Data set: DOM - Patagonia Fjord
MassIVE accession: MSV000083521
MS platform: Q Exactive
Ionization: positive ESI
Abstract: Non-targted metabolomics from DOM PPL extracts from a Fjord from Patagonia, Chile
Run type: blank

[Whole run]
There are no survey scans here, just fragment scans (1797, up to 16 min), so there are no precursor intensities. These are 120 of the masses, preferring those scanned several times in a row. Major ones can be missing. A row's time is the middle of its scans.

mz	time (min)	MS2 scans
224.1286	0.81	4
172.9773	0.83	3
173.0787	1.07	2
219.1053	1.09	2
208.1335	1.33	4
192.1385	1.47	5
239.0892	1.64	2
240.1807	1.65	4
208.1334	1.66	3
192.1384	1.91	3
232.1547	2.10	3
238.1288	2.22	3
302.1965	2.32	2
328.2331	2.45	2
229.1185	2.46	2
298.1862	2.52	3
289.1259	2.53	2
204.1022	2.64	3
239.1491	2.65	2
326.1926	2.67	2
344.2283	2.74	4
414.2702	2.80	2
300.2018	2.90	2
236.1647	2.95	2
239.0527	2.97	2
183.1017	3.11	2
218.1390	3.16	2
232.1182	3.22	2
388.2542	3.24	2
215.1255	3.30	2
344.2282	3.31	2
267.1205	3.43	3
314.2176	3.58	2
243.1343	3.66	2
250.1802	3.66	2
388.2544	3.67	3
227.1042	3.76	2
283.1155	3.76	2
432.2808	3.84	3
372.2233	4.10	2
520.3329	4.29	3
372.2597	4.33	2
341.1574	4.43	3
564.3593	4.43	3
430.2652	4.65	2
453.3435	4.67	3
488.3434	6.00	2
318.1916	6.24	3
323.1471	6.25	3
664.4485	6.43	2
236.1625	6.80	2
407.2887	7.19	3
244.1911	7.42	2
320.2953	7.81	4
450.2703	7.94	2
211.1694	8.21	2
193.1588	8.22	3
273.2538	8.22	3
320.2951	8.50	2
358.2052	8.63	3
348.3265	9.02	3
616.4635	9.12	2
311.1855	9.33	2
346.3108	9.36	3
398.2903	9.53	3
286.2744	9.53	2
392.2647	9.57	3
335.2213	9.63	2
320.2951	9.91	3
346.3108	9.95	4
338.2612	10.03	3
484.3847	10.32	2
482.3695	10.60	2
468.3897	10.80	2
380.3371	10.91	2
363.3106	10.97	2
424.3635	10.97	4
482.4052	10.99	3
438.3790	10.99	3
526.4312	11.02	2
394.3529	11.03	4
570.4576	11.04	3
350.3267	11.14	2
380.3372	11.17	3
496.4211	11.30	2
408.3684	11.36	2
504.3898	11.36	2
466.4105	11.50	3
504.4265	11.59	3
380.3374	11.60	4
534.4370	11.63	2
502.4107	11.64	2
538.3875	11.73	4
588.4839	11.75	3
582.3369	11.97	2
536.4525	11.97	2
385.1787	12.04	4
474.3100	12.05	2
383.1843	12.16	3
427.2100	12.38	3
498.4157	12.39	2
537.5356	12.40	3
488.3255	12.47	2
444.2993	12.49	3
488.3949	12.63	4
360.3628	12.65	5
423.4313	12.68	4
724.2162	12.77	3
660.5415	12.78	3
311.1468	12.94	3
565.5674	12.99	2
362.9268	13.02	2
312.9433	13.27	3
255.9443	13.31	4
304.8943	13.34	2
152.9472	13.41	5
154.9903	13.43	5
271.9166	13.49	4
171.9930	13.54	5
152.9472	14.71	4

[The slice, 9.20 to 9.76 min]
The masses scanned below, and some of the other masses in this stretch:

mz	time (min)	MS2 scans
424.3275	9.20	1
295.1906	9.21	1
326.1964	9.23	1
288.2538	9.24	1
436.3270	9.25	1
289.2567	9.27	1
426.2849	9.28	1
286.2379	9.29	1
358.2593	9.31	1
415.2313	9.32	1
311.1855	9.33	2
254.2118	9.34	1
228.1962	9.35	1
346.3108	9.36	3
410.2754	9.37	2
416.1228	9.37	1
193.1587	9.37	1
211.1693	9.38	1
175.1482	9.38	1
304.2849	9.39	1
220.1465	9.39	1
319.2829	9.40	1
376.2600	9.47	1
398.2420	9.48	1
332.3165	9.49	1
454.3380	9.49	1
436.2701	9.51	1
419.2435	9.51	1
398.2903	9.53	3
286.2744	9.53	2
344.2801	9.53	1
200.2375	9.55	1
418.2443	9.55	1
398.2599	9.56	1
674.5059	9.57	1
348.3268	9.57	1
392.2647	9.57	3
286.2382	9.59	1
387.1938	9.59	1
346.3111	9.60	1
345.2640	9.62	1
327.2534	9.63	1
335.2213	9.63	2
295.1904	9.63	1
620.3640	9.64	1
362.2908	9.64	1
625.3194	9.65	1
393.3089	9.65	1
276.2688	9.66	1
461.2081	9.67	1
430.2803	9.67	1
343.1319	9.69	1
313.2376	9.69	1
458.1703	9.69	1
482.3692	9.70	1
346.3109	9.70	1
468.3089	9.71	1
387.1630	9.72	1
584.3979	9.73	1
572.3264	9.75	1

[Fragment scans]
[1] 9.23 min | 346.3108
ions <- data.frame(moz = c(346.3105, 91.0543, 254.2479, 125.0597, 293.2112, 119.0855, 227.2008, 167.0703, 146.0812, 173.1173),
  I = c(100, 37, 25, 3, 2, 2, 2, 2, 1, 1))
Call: C23H40NO+; most likely C23H40NO as [M]+. No structure assigned. Estimated probability 0.86. Class: Benzene and substituted derivatives.
Candidates for C23H40NO [M]+, with the chance of each:
- CC(=O)CCCCCCCCCCCC[N+](C)(C)Cc1ccccc1 6%
- CCCCCCCCCCCC(=O)CC[N+](C)(C)Cc1ccccc1 (in silico) 4%
- CCCCCCCCC(=O)CCCCC[N+](C)(C)Cc1ccccc1 (in silico) 3%
- something else 87%
Peak assignments:
- 346.3105: C23H40NO+ (precursor)
- 254.2479: C16H32NO+
- 119.0855: C9H11+
- 91.0543: C7H7+

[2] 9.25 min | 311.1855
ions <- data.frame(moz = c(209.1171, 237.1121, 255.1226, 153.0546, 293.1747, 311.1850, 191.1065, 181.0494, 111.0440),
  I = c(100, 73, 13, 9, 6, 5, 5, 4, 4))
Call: C17H27O5+; most likely C17H26O5 as [M+H]+. No structure assigned. Estimated probability 0.83.
Peak assignments:
- 311.1850: C17H27O5+ (precursor)
- 293.1747: C17H25O4+
- 255.1226: C13H19O5+
- 237.1121: C13H17O4+
- 209.1171: C12H17O3+
- 191.1065: C12H15O2+
- 181.0494: C9H9O4+
- 153.0546: C8H9O3+
- 111.0440: C6H7O2+

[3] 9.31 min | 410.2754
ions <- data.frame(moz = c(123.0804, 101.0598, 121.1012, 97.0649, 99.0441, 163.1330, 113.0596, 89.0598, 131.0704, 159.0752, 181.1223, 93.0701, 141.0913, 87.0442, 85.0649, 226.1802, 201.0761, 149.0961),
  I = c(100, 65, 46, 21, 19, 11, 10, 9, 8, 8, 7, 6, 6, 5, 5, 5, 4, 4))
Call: C19H40NO8+; most likely C19H36O8 as [M+NH4]+. No structure assigned. Estimated probability 0.78.
Peak assignments:
- 201.0761: C9H13O5+
- 181.1223: C11H17O2+
- 163.1330: C8H19O3+
- 149.0961: C10H13O+
- 141.0913: C8H13O2+
- 131.0704: C6H11O3+
- 123.0804: C8H11O+
- 121.1012: C9H13+
- 113.0596: C6H9O2+
- 101.0598: C5H9O2+
- 99.0441: C5H7O2+
- 97.0649: C6H9O+
- 93.0701: C7H9+
- 89.0598: C4H9O2+
- 87.0442: C4H7O2+
- 85.0649: C5H9O+

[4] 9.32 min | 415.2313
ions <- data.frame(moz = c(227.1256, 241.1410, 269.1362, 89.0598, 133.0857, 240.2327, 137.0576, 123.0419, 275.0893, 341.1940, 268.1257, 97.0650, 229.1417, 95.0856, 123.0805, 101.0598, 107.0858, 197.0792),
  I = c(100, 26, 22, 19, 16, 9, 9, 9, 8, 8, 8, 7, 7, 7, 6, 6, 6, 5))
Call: Appears at about the same time as scan 3, and the two masses fit one molecule, C19H36O8, as [M+NH4]+ there and [M+Na]+ here. So this ion is probably C19H36NaO8+.
Peak assignments:
- 341.1940: C16H30NaO6+
- 269.1362: C12H22NaO5+
- 241.1410: C11H22NaO4+
- 229.1417: C10H22NaO4+
- 227.1256: C10H20NaO4+
- 197.0792: C8H14NaO4+
- 137.0576: C6H10NaO2+
- 133.0857: C6H13O3+
- 123.0805: C8H11O+
- 123.0419: C5H8NaO2+
- 107.0858: C8H11+
- 101.0598: C5H9O2+
- 97.0650: C6H9O+
- 95.0856: C7H11+
- 89.0598: C4H9O2+

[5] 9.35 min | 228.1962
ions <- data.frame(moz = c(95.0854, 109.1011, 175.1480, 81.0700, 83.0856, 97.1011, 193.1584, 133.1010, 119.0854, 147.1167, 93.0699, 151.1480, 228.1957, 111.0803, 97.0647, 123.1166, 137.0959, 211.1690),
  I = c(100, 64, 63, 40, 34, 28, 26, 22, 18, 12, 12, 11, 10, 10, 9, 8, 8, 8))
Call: Composition C13H26NO2+; not identified further. Estimated probability 1.00. Class: Fatty Acyls.
Peak assignments:
- 228.1957: C13H26NO2+ (precursor)
- 211.1690: C13H23O2+
- 193.1584: C13H21O+
- 175.1480: C13H19+
- 151.1480: C11H19+
- 147.1167: C11H15+
- 133.1010: C10H13+
- 123.1166: C9H15+
- 119.0854: C9H11+
- 111.0803: C7H11O+
- 109.1011: C8H13+
- 97.1011: C7H13+
- 97.0647: C6H9O+
- 95.0854: C7H11+
- 93.0699: C7H9+
- 83.0856: C6H11+
- 81.0700: C6H9+

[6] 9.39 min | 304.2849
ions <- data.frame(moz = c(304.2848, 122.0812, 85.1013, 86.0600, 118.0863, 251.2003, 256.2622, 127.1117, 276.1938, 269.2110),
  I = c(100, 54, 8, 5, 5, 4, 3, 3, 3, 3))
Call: C17H38NO3+; most likely C17H37NO3 as [M+H]+. No structure assigned. Estimated probability 0.78.
Candidates for C17H37NO3 [M+H]+, with the chance of each:
- N,N-bis(2-hydroxyethyl)tridecan-1-amine oxide, CCCCCCCCCCCCC[N+]([O-])(CCO)CCO 46%
- something else 54%
Peak assignments:
- 304.2848: C17H38NO3+ (precursor)
- 127.1117: C8H15O+
- 122.0812: C4H12NO3+
- 118.0863: C5H12NO2+
- 86.0600: C4H8NO+
- 85.1013: C6H13+

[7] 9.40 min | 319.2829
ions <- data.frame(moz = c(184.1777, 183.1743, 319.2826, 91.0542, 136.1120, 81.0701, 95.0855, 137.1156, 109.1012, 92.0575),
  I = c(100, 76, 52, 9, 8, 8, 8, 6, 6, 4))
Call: Small ions: 109.1012 C8H13+, 95.0855 C7H11+, 91.0542 C7H7+, 81.0701 C6H9+. Formula: undetermined. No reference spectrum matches.

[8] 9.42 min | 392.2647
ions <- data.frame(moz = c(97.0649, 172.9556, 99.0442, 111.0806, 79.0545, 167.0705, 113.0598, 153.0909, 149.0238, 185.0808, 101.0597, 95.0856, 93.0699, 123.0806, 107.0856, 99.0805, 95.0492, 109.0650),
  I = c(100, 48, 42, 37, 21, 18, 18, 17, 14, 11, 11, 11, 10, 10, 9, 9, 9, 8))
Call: Ion formula probably C19H38NO7+. Estimated probability 0.60.
Peak assignments:
- 185.0808: C9H13O4+
- 167.0705: C9H11O3+
- 153.0909: C9H13O2+
- 149.0238: C8H5O3+
- 123.0806: C8H11O+
- 113.0598: C6H9O2+
- 111.0806: C7H11O+
- 109.0650: C7H9O+
- 107.0856: C8H11+
- 101.0597: C5H9O2+
- 99.0805: C6H11O+
- 99.0442: C5H7O2+
- 97.0649: C6H9O+
- 95.0856: C7H11+
- 95.0492: C6H7O+
- 93.0699: C7H9+
- 79.0545: C6H7+

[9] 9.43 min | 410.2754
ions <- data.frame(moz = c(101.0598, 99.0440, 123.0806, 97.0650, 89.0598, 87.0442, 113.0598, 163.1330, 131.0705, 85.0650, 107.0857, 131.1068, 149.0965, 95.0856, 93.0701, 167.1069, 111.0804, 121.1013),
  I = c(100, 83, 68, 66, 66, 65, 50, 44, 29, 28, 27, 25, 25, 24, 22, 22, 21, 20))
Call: C19H40NO8+; most likely C19H36O8 as [M+NH4]+. No structure assigned. Estimated probability 0.78.
Peak assignments:
- 167.1069: C10H15O2+
- 163.1330: C8H19O3+
- 149.0965: C10H13O+
- 131.1068: C7H15O2+
- 131.0705: C6H11O3+
- 123.0806: C8H11O+
- 121.1013: C9H13+
- 113.0598: C6H9O2+
- 111.0804: C7H11O+
- 107.0857: C8H11+
- 101.0598: C5H9O2+
- 99.0440: C5H7O2+
- 97.0650: C6H9O+
- 95.0856: C7H11+
- 93.0701: C7H9+
- 89.0598: C4H9O2+
- 87.0442: C4H7O2+
- 85.0650: C5H9O+

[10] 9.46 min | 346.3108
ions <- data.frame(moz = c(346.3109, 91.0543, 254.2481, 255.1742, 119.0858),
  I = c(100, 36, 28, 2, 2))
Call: C23H40NO+; most likely C23H40NO as [M]+. No structure assigned. Estimated probability 0.86. Class: Benzene and substituted derivatives.
Candidates for C23H40NO [M]+, with the chance of each:
- CC(=O)CCCCCCCCCCCC[N+](C)(C)Cc1ccccc1 6%
- CCCCCCCCCCCC(=O)CC[N+](C)(C)Cc1ccccc1 (in silico) 4%
- CCCCCCCCC(=O)CCCCC[N+](C)(C)Cc1ccccc1 (in silico) 3%
- something else 87%
Peak assignments:
- 346.3109: C23H40NO+ (precursor)
- 254.2481: C16H32NO+
- 119.0858: C9H11+
- 91.0543: C7H7+

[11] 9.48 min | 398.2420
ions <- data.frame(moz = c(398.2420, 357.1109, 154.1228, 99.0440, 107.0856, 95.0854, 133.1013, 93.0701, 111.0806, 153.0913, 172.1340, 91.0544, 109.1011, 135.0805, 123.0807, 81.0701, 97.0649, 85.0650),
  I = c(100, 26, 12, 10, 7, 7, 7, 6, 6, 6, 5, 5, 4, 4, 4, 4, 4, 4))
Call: C21H33N3NaO3+; most likely C21H33N3O3 as [M+Na]+. No structure assigned. Another ion of the same compound would help confirm this. Estimated probability 0.81.
Peak assignments:
- 398.2420: C21H33N3NaO3+ (precursor)
- 172.1340: C9H18NO2+
- 154.1228: C9H16NO+
- 153.0913: C9H13O2+
- 135.0805: C9H11O+
- 133.1013: C10H13+
- 123.0807: C8H11O+
- 111.0806: C7H11O+
- 109.1011: C8H13+
- 107.0856: C8H11+
- 99.0440: C5H7O2+
- 97.0649: C6H9O+
- 95.0854: C7H11+
- 93.0701: C7H9+
- 91.0544: C7H7+
- 85.0650: C5H9O+
- 81.0701: C6H9+

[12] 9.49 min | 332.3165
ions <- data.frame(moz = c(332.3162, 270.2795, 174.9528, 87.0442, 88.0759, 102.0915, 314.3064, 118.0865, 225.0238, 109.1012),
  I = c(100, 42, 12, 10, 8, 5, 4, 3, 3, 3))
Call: Ion formula probably C19H42NO3+. Estimated probability 0.81.
Peak assignments:
- 332.3162: C19H42NO3+ (precursor)
- 314.3064: C19H40NO2+
- 270.2795: C17H36NO+
- 118.0865: C5H12NO2+
- 109.1012: C8H13+
- 102.0915: C5H12NO+
- 88.0759: C4H10NO+
- 87.0442: C4H7O2+

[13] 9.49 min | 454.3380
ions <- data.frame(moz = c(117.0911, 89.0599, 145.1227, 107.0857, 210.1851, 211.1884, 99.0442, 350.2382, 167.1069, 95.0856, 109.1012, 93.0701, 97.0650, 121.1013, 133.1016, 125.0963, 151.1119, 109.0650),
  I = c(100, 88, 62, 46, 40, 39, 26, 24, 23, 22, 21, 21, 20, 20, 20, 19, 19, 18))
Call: Tentative formulas, best first: C22H48NO8+ 0.54. Top candidate: [M+NH4]+ of C22H44O8. Under C22H48NO8+: assigned ions: 210.1851 C13H24NO+, 167.1069 C10H15O2+, 151.1119 C10H15O+, 145.1227 C8H17O2+, 133.1016 C10H13+, 125.0963 C8H13O+, 121.1013 C9H13+, 117.0911 C6H13O2+, 109.1012 C8H13+, 109.0650 C7H9O+, 107.0857 C8H11+, 99.0442 C5H7O2+, 97.0650 C6H9O+, 95.0856 C7H11+, 93.0701 C7H9+, 89.0599 C4H9O2+. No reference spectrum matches.

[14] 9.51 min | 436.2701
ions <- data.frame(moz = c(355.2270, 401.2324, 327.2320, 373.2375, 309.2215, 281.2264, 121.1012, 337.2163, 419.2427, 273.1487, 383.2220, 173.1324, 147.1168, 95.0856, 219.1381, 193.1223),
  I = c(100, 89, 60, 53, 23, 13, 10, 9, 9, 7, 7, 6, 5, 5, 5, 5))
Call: [M+NH4]+ of C24H34O6; a weak lead is CC(C)C1=CC23CCC4C(C)(C(=O)O)CCCC4(C)C2CC1C(C(=O)O)C3C(=O)O or something close to it. Estimated probability 0.51.
Candidates for C24H34O6 [M+NH4]+, with the chance of each:
- CC(C)C1=CC23CCC4C(C)(C(=O)O)CCCC4(C)C2CC1C(C(=O)O)C3C(=O)O 36%
- CC(C)C1=CC23CCC4C(C)(C(=O)O)CCCC4(C)C2CC1C(OC=O)C3C(=O)O 6%
- CC(C)C12C=C3C(CC4C(C)(C(=O)O)CCCC4(C)C3CC1)C(C(=O)O)C2C(=O)O 4%
- something else 54%
Peak assignments:
- 419.2427: C24H35O6+
- 401.2324: C24H33O5+
- 383.2220: C24H31O4+
- 373.2375: C23H33O4+
- 355.2270: C23H31O3+
- 337.2163: C23H29O2+
- 327.2320: C22H31O2+
- 309.2215: C22H29O+
- 281.2264: C21H29+
- 273.1487: C17H21O3+
- 219.1381: C14H19O2+
- 193.1223: C12H17O2+
- 173.1324: C13H17+
- 147.1168: C11H15+
- 121.1012: C9H13+
- 95.0856: C7H11+

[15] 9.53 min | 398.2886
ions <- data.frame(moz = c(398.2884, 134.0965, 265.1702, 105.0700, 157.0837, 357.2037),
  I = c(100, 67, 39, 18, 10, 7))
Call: Ion formula probably C22H40NO5+. This scan alone may not settle the call. Estimated probability 0.73.
Peak assignments:
- 398.2884: C22H40NO5+ (precursor)
- 134.0965: C9H12N+
- 105.0700: C8H9+

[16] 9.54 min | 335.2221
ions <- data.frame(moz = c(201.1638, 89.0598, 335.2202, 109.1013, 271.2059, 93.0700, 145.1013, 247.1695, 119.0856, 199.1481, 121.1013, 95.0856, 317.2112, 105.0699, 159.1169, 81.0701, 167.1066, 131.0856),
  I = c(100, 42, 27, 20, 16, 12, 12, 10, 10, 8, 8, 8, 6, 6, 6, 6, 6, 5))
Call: Composition C20H31O4+; not identified further. Estimated probability 1.00.
Peak assignments:
- 335.2202: C20H31O4+ (precursor)
- 317.2112: C20H29O3+
- 271.2059: C19H27O+
- 247.1695: C16H23O2+
- 201.1638: C15H21+
- 199.1481: C15H19+
- 167.1066: C10H15O2+
- 159.1169: C12H15+
- 145.1013: C11H13+
- 131.0856: C10H11+
- 121.1013: C9H13+
- 119.0856: C9H11+
- 109.1013: C8H13+
- 105.0699: C8H9+
- 95.0856: C7H11+
- 93.0700: C7H9+
- 81.0701: C6H9+

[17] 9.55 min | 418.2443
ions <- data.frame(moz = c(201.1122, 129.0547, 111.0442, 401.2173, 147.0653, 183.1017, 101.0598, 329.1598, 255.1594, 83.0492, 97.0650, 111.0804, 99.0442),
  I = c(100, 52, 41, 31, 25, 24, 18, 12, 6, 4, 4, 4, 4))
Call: Composition C20H36NO8+; not identified further. Estimated probability 1.00.
Peak assignments:
- 401.2173: C20H33O8+
- 329.1598: C16H25O7+
- 255.1594: C14H23O4+
- 201.1122: C10H17O4+
- 183.1017: C10H15O3+
- 147.0653: C6H11O4+
- 129.0547: C6H9O3+
- 111.0804: C7H11O+
- 111.0442: C6H7O2+
- 101.0598: C5H9O2+
- 99.0442: C5H7O2+
- 97.0650: C6H9O+
- 83.0492: C5H7O+

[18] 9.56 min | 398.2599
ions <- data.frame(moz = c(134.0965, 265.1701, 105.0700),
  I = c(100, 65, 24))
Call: Ion formula probably C27H32N3+. Estimated probability 0.83.
Peak assignments:
- 265.1701: C18H21N2+
- 134.0965: C9H12N+
- 105.0700: C8H9+

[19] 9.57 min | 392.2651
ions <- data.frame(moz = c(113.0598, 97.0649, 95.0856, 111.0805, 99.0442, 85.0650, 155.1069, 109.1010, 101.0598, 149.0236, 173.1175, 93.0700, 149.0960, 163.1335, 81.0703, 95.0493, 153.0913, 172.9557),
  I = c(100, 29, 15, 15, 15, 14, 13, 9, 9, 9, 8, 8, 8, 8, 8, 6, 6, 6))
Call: Ion formula probably C19H38NO7+. Estimated probability 0.60.
Peak assignments:
- 173.1175: C9H17O3+
- 163.1335: C8H19O3+
- 155.1069: C9H15O2+
- 153.0913: C9H13O2+
- 149.0960: C10H13O+
- 149.0236: C8H5O3+
- 113.0598: C6H9O2+
- 111.0805: C7H11O+
- 109.1010: C8H13+
- 101.0598: C5H9O2+
- 99.0442: C5H7O2+
- 97.0649: C6H9O+
- 95.0856: C7H11+
- 95.0493: C6H7O+
- 93.0700: C7H9+
- 85.0650: C5H9O+
- 81.0703: C6H9+

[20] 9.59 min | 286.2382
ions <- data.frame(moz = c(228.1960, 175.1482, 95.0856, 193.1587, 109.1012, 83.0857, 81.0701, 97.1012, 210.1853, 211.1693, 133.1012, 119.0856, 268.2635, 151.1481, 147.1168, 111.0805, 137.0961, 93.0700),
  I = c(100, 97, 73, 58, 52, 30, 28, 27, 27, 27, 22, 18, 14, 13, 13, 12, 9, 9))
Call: Composition C16H32NO3+; not identified further. Estimated probability 0.99.
Peak assignments:
- 228.1960: C13H26NO2+
- 211.1693: C13H23O2+
- 210.1853: C13H24NO+
- 193.1587: C13H21O+
- 175.1482: C13H19+
- 151.1481: C11H19+
- 147.1168: C11H15+
- 137.0961: C9H13O+
- 133.1012: C10H13+
- 119.0856: C9H11+
- 111.0805: C7H11O+
- 109.1012: C8H13+
- 97.1012: C7H13+
- 95.0856: C7H11+
- 93.0700: C7H9+
- 83.0857: C6H11+
- 81.0701: C6H9+

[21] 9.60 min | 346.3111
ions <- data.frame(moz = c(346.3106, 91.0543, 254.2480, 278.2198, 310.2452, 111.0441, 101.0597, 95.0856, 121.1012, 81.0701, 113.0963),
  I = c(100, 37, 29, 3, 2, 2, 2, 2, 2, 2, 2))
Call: [M]+ of C23H40NO; a weak lead is CC(=O)CCCCCCCCCCCC[N+](C)(C)Cc1ccccc1 or something close to it. Estimated probability 0.67.
Peak assignments:
- 346.3106: C23H40NO+ (precursor)
- 254.2480: C16H32NO+
- 121.1012: C9H13+
- 113.0963: C7H13O+
- 95.0856: C7H11+
- 91.0543: C7H7+
- 81.0701: C6H9+

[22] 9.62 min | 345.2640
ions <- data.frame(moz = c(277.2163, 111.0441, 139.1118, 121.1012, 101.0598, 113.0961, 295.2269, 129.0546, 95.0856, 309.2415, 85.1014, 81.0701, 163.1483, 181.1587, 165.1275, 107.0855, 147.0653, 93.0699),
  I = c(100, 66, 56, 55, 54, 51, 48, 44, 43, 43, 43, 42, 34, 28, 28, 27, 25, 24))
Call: Tentatively the lipid FA 18:1;O3 methyl ester (C19H36O5, [M+H]+). Estimated probability 0.52.
Peak assignments:
- 309.2415: C19H33O3+
- 295.2269: C18H31O3+
- 277.2163: C18H29O2+
- 181.1587: C12H21O+
- 165.1275: C11H17O+
- 163.1483: C12H19+
- 147.0653: C6H11O4+
- 139.1118: C9H15O+
- 129.0546: C6H9O3+
- 121.1012: C9H13+
- 113.0961: C7H13O+
- 111.0441: C6H7O2+
- 107.0855: C8H11+
- 101.0598: C5H9O2+
- 95.0856: C7H11+
- 93.0699: C7H9+
- 85.1014: C6H13+
- 81.0701: C6H9+

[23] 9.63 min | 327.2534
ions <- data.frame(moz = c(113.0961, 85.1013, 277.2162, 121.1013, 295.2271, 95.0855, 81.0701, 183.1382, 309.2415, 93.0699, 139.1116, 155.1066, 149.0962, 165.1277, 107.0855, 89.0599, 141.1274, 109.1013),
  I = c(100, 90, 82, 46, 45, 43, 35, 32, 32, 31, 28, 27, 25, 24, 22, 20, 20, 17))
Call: Appears at about the same time as scan 22, and together they fit one molecule, C19H36O5, as [M+H]+ there and [M+H-H2O]+ here. That would make the ion C19H35O4+.
Peak assignments:
- 309.2415: C19H33O3+
- 295.2271: C18H31O3+
- 277.2162: C18H29O2+
- 183.1382: C11H19O2+
- 165.1277: C11H17O+
- 155.1066: C9H15O2+
- 149.0962: C10H13O+
- 141.1274: C9H17O+
- 139.1116: C9H15O+
- 121.1013: C9H13+
- 113.0961: C7H13O+
- 109.1013: C8H13+
- 107.0855: C8H11+
- 95.0855: C7H11+
- 93.0699: C7H9+
- 85.1013: C6H13+
- 81.0701: C6H9+

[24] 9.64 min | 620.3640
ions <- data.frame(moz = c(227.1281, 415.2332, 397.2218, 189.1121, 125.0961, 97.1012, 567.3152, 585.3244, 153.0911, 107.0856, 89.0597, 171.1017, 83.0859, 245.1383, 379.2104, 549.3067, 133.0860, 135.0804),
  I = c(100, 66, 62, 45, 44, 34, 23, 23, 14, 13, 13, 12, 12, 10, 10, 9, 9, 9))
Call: Ion formula probably C30H54NO12+.
Peak assignments:
- 567.3152: C30H47O10+
- 549.3067: C30H45O9+
- 415.2332: C21H35O8+
- 397.2218: C21H33O7+
- 245.1383: C12H21O5+
- 227.1281: C12H19O4+
- 189.1121: C9H17O4+
- 171.1017: C9H15O3+
- 153.0911: C9H13O2+
- 135.0804: C9H11O+
- 133.0860: C6H13O3+
- 125.0961: C8H13O+
- 107.0856: C8H11+
- 97.1012: C7H13+
- 89.0597: C4H9O2+
- 83.0859: C6H11+

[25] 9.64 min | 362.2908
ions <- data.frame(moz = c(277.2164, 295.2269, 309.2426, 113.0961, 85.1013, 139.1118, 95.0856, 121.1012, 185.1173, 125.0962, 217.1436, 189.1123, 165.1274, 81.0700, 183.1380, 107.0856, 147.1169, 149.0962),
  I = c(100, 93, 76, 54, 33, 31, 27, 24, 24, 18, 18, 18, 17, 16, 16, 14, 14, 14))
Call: Elutes with scan 22, and together they fit one molecule, C19H36O5, as [M+H]+ there and [M+NH4]+ here. Tentatively the lipid FA 18:1;O3 methyl ester (C19H36O5, [M+NH4]+). Estimated probability 0.56.
Peak assignments:
- 309.2426: C19H33O3+
- 295.2269: C18H31O3+
- 277.2164: C18H29O2+
- 217.1436: C11H21O4+
- 189.1123: C9H17O4+
- 185.1173: C10H17O3+
- 183.1380: C11H19O2+
- 165.1274: C11H17O+
- 149.0962: C10H13O+
- 147.1169: C11H15+
- 139.1118: C9H15O+
- 125.0962: C8H13O+
- 121.1012: C9H13+
- 113.0961: C7H13O+
- 107.0856: C8H11+
- 95.0856: C7H11+
- 85.1013: C6H13+
- 81.0700: C6H9+

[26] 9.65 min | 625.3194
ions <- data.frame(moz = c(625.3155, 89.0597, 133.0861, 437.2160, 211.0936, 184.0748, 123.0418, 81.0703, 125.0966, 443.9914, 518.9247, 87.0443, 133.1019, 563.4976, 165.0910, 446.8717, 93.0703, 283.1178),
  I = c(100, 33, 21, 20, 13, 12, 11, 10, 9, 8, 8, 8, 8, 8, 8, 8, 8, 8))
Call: Small ions: 133.0861 C6H13O3+, 125.0966 C8H13O+, 93.0703 C7H9+, 89.0597 C4H9O2+, 87.0443 C4H7O2+, 81.0703 C6H9+. Often a marker: 133.0861 (polyethylene glycol unit), 89.0597 (polyethylene glycol unit); isomers are possible. Formula: undetermined. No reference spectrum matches.

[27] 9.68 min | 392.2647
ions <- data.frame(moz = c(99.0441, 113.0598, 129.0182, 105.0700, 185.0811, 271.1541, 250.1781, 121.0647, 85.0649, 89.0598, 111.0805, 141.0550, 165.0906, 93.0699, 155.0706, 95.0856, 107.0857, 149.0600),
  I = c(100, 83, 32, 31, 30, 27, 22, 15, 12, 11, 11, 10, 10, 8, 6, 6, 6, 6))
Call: Ion formula probably C19H38NO7+. Estimated probability 0.58.
Peak assignments:
- 185.0811: C9H13O4+
- 165.0906: C10H13O2+
- 155.0706: C8H11O3+
- 149.0600: C9H9O2+
- 141.0550: C7H9O3+
- 129.0182: C5H5O4+
- 121.0647: C8H9O+
- 113.0598: C6H9O2+
- 111.0805: C7H11O+
- 107.0857: C8H11+
- 105.0700: C8H9+
- 99.0441: C5H7O2+
- 95.0856: C7H11+
- 93.0699: C7H9+
- 89.0598: C4H9O2+
- 85.0649: C5H9O+

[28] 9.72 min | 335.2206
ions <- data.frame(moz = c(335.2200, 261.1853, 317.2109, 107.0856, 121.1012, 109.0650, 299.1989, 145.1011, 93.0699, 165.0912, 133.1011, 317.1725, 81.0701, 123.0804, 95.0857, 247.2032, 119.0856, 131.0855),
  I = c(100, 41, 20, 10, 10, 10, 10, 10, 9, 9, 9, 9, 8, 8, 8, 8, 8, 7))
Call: Ion formula probably C18H32NaO4+. Another ion of the same compound would help confirm this. Estimated probability 0.89.
Peak assignments:
- 335.2200: C18H32NaO4+ (precursor)
- 261.1853: C17H25O2+
- 247.2032: C15H28NaO+
- 165.0912: C10H13O2+
- 145.1011: C11H13+
- 133.1011: C10H13+
- 131.0855: C10H11+
- 123.0804: C8H11O+
- 121.1012: C9H13+
- 119.0856: C9H11+
- 109.0650: C7H9O+
- 107.0856: C8H11+
- 95.0857: C7H11+
- 93.0699: C7H9+
- 81.0701: C6H9+

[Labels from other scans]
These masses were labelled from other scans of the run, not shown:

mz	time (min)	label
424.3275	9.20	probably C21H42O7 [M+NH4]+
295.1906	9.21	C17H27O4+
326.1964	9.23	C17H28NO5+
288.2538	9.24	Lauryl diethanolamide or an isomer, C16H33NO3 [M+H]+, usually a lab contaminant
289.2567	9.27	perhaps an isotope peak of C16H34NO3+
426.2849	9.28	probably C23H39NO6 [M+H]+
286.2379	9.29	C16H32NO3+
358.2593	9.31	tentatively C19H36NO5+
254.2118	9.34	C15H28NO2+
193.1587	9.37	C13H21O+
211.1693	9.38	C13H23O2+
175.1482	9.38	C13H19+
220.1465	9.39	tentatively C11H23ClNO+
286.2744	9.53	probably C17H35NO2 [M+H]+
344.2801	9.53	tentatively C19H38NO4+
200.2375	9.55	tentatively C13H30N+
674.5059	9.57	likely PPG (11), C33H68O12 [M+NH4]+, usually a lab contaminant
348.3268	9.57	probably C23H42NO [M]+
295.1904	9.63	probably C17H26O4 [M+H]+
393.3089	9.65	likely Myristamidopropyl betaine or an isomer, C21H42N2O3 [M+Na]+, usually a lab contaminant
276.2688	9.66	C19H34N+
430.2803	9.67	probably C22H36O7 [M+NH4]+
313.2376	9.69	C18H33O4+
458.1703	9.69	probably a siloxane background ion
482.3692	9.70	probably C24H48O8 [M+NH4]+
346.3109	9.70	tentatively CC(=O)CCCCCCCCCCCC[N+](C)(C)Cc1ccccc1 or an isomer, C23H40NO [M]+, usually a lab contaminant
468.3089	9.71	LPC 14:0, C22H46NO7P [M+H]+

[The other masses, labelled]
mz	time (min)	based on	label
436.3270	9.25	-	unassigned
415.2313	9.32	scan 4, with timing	probably [M+Na]+ of the molecule that gives 410.2754 (C19H36O8)
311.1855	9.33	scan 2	probably C17H26O5 [M+H]+
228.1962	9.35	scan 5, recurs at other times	C13H26NO2+ (perhaps background, or a peak's tail)
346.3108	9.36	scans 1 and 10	probably C23H40NO [M]+
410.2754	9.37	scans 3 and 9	probably C19H36O8 [M+NH4]+
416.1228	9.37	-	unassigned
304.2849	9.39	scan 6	probably C17H37NO3 [M+H]+
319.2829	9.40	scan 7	unassigned
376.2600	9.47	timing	probably [M+H]+ of the molecule that gives 398.2420 (C21H33N3O3)
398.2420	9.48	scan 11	probably C21H33N3O3 [M+Na]+
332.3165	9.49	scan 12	tentatively C19H42NO3+
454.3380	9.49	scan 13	unassigned
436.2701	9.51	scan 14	tentatively CC(C)C1=CC23CCC4C(C)(C(=O)O)CCCC4(C)C2CC1C(C(=O)O)C3C(=O)O or an isomer, C24H34O6 [M+NH4]+
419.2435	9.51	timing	probably [M+H]+ of the molecule that gives 436.2701 (C24H34O6)
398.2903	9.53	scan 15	tentatively C22H40NO5+
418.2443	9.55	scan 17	C20H36NO8+
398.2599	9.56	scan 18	tentatively C27H32N3+
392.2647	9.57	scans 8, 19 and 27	tentatively C19H38NO7+
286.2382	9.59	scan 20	C16H32NO3+
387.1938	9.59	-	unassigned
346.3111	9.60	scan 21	tentatively CC(=O)CCCCCCCCCCCC[N+](C)(C)Cc1ccccc1 or an isomer, C23H40NO [M]+, usually a lab contaminant
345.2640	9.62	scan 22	tentatively FA 18:1;O3 methyl ester, C19H36O5 [M+H]+
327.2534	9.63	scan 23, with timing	probably [M+H-H2O]+ of the molecule that gives 345.2640 (tentatively FA 18:1;O3 methyl ester)
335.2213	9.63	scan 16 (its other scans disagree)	C20H31O4+
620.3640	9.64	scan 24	tentatively C30H54NO12+
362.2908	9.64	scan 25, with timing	probably [M+NH4]+ of the molecule that gives 345.2640 (tentatively FA 18:1;O3 methyl ester)
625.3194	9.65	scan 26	unassigned
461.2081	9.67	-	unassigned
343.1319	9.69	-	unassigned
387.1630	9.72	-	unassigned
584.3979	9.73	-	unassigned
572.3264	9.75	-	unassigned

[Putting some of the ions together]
- At 9.37 min, 2 masses probably come from one molecule, C19H36O8: 410.2754 [M+NH4]+ and 415.2313 [M+Na]+.
- At 9.48 min, 2 masses probably come from one molecule, C21H33N3O3: 398.2420 [M+Na]+ and 376.2600 [M+H]+.
- At 9.51 min, 2 masses probably come from one molecule, tentatively CC(C)C1=CC23CCC4C(C)(C(=O)O)CCCC4(C)C2CC1C(C(=O)O)C3C(=O)O or an isomer (C24H34O6): 436.2701 [M+NH4]+ and 419.2435 [M+H]+.
- At 9.62 min, 3 masses probably come from one molecule, tentatively FA 18:1;O3 methyl ester (C19H36O5): 345.2640 [M+H]+, 362.2908 [M+NH4]+ and 327.2534 [M+H-H2O]+.